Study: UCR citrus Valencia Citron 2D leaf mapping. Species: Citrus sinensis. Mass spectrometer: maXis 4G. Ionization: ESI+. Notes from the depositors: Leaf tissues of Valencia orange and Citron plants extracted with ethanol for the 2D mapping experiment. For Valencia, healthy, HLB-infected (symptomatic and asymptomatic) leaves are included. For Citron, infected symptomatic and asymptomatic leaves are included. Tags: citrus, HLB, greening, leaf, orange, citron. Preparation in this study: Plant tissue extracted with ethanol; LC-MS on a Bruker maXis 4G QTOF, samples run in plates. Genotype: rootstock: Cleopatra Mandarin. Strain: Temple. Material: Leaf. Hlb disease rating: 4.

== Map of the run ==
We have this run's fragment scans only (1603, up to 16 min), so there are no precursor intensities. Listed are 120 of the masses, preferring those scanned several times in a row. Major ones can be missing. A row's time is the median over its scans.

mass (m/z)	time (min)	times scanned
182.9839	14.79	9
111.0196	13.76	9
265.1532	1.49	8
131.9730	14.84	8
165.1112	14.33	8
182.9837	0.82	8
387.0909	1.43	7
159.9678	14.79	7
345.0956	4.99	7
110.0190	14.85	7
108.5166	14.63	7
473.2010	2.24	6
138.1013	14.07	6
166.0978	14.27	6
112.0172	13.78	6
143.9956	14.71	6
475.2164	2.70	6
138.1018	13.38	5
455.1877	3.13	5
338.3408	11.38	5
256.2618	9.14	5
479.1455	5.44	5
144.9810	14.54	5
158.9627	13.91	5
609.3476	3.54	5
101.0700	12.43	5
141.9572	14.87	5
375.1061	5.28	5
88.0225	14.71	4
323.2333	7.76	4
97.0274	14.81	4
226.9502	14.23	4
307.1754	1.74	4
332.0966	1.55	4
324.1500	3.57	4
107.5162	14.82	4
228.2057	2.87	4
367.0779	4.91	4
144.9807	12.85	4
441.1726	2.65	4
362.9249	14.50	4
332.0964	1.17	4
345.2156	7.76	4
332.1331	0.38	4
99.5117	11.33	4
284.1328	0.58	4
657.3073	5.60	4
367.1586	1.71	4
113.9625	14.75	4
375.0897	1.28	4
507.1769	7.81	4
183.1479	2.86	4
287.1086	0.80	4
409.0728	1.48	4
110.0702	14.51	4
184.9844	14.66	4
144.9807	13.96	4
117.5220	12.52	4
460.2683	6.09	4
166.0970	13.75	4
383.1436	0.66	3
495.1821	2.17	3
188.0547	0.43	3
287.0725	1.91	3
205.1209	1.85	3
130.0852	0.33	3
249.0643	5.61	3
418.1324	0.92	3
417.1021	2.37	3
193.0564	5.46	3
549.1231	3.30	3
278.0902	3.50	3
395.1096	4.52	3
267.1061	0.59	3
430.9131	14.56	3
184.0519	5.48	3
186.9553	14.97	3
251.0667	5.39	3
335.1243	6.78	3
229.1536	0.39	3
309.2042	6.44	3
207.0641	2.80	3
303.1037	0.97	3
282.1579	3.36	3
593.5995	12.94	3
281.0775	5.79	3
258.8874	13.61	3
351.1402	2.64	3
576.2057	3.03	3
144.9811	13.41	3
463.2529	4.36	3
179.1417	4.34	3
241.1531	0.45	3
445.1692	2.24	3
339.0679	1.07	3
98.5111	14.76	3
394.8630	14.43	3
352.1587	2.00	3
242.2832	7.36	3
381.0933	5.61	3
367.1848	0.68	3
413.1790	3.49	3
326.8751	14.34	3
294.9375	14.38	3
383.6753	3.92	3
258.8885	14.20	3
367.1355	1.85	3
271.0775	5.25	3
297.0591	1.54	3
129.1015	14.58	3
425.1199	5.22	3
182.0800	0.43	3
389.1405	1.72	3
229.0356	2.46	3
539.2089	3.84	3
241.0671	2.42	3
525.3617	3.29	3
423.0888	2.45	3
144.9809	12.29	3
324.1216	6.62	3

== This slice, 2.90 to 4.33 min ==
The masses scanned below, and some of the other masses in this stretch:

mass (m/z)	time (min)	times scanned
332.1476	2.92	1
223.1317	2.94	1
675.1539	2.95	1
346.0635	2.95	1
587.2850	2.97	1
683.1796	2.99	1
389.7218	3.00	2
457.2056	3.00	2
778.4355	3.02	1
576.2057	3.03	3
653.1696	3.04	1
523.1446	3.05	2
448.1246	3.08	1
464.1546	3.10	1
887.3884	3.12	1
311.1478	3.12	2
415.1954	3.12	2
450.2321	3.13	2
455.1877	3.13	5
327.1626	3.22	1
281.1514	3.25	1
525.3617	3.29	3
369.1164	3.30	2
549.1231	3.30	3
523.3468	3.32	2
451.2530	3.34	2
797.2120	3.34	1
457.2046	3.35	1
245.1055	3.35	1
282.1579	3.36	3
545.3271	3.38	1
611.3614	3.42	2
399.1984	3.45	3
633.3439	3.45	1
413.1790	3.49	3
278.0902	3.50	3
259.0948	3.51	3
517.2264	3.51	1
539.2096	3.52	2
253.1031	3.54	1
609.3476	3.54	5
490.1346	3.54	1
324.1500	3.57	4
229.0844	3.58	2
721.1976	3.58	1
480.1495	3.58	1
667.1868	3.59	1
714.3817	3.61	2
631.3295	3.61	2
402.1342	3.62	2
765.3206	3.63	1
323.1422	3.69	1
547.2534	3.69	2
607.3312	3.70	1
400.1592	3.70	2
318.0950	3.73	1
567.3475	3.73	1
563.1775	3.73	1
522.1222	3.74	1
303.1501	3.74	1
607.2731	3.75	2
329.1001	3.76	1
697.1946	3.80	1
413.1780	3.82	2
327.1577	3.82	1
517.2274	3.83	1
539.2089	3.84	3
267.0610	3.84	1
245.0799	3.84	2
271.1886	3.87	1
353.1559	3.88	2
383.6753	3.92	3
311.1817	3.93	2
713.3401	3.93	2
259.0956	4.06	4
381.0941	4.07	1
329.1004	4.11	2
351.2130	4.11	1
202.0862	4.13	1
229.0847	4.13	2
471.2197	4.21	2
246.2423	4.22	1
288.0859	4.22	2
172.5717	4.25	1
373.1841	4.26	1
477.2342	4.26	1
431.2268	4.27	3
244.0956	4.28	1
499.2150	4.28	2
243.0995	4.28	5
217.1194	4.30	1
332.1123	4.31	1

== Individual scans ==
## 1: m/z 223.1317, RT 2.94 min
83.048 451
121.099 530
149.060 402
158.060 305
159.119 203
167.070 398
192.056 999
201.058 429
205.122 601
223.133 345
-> Precursor loses H2O to 205.122, C4H8 to 167.070. The ion is C13H19O3+. This scan alone may not settle the call. Much of the strong signal is not assigned to this ion.

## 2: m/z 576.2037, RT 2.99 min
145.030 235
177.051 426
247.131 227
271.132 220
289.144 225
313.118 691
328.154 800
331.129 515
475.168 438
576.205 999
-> Likely formula C28H33NO12 ([M+H]+, ion C28H34NO12+). This scan alone may not settle the call. (p = 0.81)

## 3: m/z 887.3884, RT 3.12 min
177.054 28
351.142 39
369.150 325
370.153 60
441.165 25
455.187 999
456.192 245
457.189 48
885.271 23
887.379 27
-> Tentative composition C40H64NaO20+. (p = 0.57)

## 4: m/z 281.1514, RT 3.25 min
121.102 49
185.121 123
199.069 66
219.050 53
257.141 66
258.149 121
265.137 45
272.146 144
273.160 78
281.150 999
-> Low-mass fragments fit 121.102 C9H13+. Formula: undetermined. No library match.

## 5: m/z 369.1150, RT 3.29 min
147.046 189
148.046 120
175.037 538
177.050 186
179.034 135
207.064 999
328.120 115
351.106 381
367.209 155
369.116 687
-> Precursor loses H2O to 351.106, C6H10O5 to 207.064. The ion is C17H21O9+. This scan alone may not settle the call. (p = 0.90).
Chance of each structure for C17H22O10 [M+H-H2O]+: 0.14 COc1cc(C=CC(=O)OCC(O)C(O)C(O)C(O)C=O)cc(OC)c1O; 0.09 COc1cc(C=CC(=O)OCC2OC(O)C(O)C(O)C2O)cc(OC)c1O; 0.08 Sinapoylhexoside, COc1cc(C=CC(=O)OC2OC(CO)C(O)C(O)C2O)cc(OC)c1O; 0.69 something else

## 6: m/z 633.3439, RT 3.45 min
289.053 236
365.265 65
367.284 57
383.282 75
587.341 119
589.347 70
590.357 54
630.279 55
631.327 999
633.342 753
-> Precursor loses CH2O2 to 587.341. Ranked ion formulas (unconfirmed): C39H45N4O4+ 0.15. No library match.

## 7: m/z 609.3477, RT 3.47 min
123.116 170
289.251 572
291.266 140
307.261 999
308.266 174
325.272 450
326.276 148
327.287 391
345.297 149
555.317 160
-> Precursor loses 3 H2O to 555.317. Formula: undetermined. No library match.

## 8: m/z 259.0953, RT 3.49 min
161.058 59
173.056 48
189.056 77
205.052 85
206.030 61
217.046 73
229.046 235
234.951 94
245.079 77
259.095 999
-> The ion is C15H15O4+. This scan alone may not settle the call.

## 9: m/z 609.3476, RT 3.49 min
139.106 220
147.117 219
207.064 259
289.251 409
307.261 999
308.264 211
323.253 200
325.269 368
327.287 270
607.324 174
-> Low-mass fragments fit 147.117 C11H15+. Formula: undetermined. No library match.

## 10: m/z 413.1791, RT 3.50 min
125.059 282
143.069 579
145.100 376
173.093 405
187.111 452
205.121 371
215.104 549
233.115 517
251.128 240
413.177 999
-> Precursor loses C6H10O5 to 251.128, C6H12O6 to 233.115. The ion is C20H29O9+. This scan alone may not settle the call. (p = 0.98)

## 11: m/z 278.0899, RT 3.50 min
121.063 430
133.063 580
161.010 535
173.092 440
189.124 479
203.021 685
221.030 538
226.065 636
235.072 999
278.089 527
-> Formula: undetermined. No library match.

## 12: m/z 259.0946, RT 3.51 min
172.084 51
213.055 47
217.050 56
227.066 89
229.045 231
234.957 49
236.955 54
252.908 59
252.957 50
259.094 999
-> The ion is C15H15O4+. This scan alone may not settle the call.

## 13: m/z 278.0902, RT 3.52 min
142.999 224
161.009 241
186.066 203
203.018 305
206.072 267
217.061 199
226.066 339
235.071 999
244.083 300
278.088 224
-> Formula: undetermined. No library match.

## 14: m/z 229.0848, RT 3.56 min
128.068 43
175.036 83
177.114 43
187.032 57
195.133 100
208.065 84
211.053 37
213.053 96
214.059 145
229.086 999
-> The ion is C14H13O3+. This scan alone may not settle the call.

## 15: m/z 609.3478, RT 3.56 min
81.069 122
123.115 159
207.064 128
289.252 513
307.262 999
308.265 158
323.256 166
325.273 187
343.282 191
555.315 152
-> Precursor loses 3 H2O to 555.315. Tentative composition C29H53O13+. This ion alone may not settle the call. (p = 0.60)

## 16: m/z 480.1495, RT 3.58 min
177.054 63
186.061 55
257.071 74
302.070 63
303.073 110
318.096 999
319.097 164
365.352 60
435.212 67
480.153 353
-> Precursor loses C6H10O5 to 318.096. Likely formula C22H25NO11 ([M+H]+, ion C22H26NO11+). (p = 0.81) Class: Quinolines and derivatives. This scan alone may not settle the call.

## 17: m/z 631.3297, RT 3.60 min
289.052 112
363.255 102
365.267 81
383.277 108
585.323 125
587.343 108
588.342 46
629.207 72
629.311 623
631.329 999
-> Precursor loses CO2 to 587.343, CH2O2 to 585.323. Tentative composition C29H52NaO13+. This scan alone may not settle the call.

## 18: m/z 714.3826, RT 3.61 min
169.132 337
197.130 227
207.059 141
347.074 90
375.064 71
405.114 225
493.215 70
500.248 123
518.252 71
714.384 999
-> Likely formula C35H51N7O9 ([M+H]+, ion C35H52N7O9+). This scan alone may not settle the call. (p = 0.83).
Chance of each structure for C35H51N7O9 [M+H]+: 0.17 CC(C)C1NC(=O)C2CCCN2C(=O)C(C(C)C)NC(=O)C2CCCN2C(=O)C(C(C)O)NC(=O)CNC(=O)C(Cc2ccc(O)cc2)NC1=O (in silico); 0.83 something else

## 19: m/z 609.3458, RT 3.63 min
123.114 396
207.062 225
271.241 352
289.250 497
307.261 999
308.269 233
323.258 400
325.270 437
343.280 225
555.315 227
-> Precursor loses 3 H2O to 555.315. Tentative composition C29H53O13+. This ion alone may not settle the call. (p = 0.54)

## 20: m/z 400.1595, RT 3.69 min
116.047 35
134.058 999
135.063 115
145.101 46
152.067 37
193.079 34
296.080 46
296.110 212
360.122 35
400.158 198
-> Tentative composition C18H26NO9+. (p = 0.58).
Chance of each structure for C18H25NO9 [M+H]+: 0.11 CNc1ccccc1C(=O)OCC1OC(OC(C)(C)C(=O)O)C(O)C(O)C1O (in silico); 0.89 something else

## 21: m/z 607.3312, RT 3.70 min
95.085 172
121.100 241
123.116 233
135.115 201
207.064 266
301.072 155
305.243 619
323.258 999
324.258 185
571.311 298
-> Precursor loses 2 H2O to 571.311. Formula: undetermined. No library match.

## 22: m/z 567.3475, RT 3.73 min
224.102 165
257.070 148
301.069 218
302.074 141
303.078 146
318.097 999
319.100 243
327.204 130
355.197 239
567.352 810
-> Likely formula C27H46N6O7 ([M+H]+, ion C27H47N6O7+).

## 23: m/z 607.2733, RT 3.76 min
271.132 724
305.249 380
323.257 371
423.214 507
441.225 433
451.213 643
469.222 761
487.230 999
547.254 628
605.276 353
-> Precursor loses C2H4O2 to 547.254. Tentative composition C31H43O12+. (p = 0.59)

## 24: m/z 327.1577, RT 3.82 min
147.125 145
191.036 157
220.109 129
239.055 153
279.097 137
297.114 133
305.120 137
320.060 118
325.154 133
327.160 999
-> Tentative composition C20H23O4+. This scan alone may not settle the call.

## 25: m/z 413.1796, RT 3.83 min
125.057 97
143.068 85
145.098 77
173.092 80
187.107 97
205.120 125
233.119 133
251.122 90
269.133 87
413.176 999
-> The ion is C18H30NaO9+. This scan alone may not settle the call.

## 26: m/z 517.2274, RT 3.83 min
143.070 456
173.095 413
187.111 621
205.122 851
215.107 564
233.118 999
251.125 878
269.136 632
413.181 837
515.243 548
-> Tentative composition C24H37O12+. (p = 0.59)

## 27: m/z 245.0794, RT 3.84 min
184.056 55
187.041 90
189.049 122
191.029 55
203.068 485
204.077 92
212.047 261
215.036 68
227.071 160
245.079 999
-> Precursor loses C2H2O to 203.068. The ion is C14H13O4+. This scan alone may not settle the call.

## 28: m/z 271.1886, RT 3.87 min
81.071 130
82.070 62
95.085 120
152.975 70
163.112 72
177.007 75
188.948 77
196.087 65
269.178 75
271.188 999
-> Tentative composition C15H27O4+. This scan alone may not settle the call.

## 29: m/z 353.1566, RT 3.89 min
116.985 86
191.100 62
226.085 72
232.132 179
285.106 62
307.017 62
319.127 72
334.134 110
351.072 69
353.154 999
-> Tentative composition C16H26NaO7+. This scan alone may not settle the call.

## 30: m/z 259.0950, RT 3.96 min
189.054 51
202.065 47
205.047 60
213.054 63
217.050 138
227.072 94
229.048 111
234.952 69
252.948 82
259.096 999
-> Precursor loses C2H6O to 213.054. Tentative composition C15H15O4+.

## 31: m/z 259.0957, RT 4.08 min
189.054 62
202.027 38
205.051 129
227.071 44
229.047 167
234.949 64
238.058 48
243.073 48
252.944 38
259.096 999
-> The ion is C15H15O4+.

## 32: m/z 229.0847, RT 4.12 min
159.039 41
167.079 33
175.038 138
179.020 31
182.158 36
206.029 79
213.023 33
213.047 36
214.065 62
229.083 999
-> Formula: undetermined. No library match.

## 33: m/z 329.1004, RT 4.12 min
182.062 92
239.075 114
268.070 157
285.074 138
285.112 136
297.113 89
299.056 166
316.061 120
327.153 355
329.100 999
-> Precursor loses CO2 to 285.112. Tentative composition C18H17O6+.

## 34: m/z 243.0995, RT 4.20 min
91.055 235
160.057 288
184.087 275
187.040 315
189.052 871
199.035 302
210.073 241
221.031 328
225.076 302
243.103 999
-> The ion is C15H15O3+. This scan alone may not settle the call.

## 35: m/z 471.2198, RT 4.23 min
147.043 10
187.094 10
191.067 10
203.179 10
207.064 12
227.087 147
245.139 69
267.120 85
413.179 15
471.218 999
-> Likely formula C21H36O10 ([M+Na]+, ion C21H36NaO10+). This scan alone may not settle the call. (p = 0.92)

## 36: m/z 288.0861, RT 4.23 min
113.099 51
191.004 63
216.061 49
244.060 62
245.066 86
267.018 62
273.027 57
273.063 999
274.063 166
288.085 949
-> Likely formula C15H13NO5 ([M+H]+, ion C15H14NO5+). This scan alone may not settle the call. (p = 0.77)

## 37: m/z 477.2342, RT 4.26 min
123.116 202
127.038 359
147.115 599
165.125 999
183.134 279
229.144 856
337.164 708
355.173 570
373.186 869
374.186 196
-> Formula: undetermined. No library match.

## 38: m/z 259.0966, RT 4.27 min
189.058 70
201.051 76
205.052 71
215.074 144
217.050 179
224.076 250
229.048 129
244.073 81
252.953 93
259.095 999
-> Precursor loses C3H6 to 217.050. Tentative composition C15H15O4+.

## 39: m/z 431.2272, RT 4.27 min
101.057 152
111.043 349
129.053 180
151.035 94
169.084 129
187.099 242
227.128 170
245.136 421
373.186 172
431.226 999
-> Tentative composition C21H35O9+. This scan alone may not settle the call. (p = 0.70)

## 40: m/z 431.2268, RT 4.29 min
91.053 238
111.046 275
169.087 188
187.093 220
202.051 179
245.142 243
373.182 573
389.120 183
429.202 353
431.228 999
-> Tentative composition C21H35O9+. This scan alone may not settle the call. Much of the strong signal is not assigned to this ion.

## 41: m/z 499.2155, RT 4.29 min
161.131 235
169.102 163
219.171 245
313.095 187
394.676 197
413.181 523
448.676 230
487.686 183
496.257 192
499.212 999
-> Formula: undetermined. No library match.

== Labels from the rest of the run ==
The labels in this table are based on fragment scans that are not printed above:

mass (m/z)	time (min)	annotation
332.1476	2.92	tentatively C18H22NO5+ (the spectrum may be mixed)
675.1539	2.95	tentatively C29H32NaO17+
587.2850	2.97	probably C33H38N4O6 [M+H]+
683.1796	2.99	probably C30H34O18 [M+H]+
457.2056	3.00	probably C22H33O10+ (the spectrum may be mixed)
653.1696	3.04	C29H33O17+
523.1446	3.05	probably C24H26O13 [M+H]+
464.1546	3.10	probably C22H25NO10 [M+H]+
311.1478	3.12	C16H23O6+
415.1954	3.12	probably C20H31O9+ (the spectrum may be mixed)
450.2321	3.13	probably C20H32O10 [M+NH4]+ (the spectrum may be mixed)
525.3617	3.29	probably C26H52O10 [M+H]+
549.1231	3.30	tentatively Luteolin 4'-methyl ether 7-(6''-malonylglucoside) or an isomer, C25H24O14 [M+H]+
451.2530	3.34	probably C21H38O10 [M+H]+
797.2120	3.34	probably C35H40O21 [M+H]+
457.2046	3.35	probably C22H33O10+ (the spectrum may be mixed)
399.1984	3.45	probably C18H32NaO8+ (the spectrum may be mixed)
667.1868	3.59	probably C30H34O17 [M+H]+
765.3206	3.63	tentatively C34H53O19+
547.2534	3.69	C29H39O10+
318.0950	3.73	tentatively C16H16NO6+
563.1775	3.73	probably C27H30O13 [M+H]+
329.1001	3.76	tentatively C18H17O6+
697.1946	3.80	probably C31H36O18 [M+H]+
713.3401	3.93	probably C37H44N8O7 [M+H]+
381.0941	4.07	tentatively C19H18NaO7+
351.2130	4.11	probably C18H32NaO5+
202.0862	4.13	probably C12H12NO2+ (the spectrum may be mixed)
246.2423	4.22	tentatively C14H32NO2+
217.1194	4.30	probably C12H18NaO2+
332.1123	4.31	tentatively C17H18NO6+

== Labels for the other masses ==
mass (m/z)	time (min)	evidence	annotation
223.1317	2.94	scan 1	probably C13H19O3+ (the spectrum may be mixed)
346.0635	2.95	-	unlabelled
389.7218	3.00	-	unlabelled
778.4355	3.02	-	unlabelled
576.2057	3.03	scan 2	probably C28H33NO12 [M+H]+
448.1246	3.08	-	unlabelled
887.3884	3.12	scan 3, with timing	probably [2M+Na]+ of the molecule that gives 450.2321 (C20H32O10)
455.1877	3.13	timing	probably [M+Na]+ of the molecule that gives 450.2321 (C20H32O10)
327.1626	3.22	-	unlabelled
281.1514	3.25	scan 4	unlabelled
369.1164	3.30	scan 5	probably C17H21O9+
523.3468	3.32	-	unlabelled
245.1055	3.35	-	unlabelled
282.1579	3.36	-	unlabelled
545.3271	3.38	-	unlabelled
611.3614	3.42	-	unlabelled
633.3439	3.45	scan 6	unlabelled
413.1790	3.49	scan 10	probably C20H29O9+
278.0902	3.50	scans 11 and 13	unlabelled
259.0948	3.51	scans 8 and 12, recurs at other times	probably C15H15O4+ (perhaps background, or a peak's tail)
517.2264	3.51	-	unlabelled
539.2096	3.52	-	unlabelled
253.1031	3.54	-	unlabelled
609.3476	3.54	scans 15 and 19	tentatively C29H53O13+
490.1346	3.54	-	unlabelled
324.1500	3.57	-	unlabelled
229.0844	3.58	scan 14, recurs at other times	probably C14H13O3+ (perhaps background, or a peak's tail)
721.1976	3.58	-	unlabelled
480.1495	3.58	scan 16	probably C22H25NO11 [M+H]+
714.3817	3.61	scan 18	probably C35H51N7O9 [M+H]+
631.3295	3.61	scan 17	tentatively C29H52NaO13+
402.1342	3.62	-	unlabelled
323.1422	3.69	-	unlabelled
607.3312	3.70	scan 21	unlabelled
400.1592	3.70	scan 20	tentatively C18H26NO9+
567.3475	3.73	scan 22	probably C27H46N6O7 [M+H]+
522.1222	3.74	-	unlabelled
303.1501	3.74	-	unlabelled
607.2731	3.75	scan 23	tentatively C31H43O12+
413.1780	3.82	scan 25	probably C18H30NaO9+
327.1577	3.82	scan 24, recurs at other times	tentatively C20H23O4+ (perhaps background, or a peak's tail)
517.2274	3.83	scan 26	tentatively C24H37O12+
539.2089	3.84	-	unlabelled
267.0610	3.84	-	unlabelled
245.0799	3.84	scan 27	probably C14H13O4+
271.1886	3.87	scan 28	tentatively C15H27O4+
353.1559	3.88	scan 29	tentatively C16H26NaO7+
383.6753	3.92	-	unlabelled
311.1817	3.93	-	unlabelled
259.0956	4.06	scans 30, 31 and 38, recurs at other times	tentatively C15H15O4+ (perhaps background, or a peak's tail)
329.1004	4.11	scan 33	tentatively C18H17O6+
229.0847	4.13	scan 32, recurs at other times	unlabelled (perhaps background, or a peak's tail)
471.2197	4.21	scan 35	probably C21H36O10 [M+Na]+
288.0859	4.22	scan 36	probably C15H13NO5 [M+H]+
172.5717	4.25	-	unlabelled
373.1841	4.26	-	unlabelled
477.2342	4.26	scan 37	unlabelled
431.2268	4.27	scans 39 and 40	tentatively C21H35O9+
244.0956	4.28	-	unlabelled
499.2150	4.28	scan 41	unlabelled
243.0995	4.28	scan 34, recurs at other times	probably C15H15O3+ (perhaps background, or a peak's tail)

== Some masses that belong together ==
- At 3.13 min, 3 masses probably come from one molecule, C20H32O10: 450.2321 [M+NH4]+, 455.1877 [M+Na]+ and 887.3884 [2M+Na]+.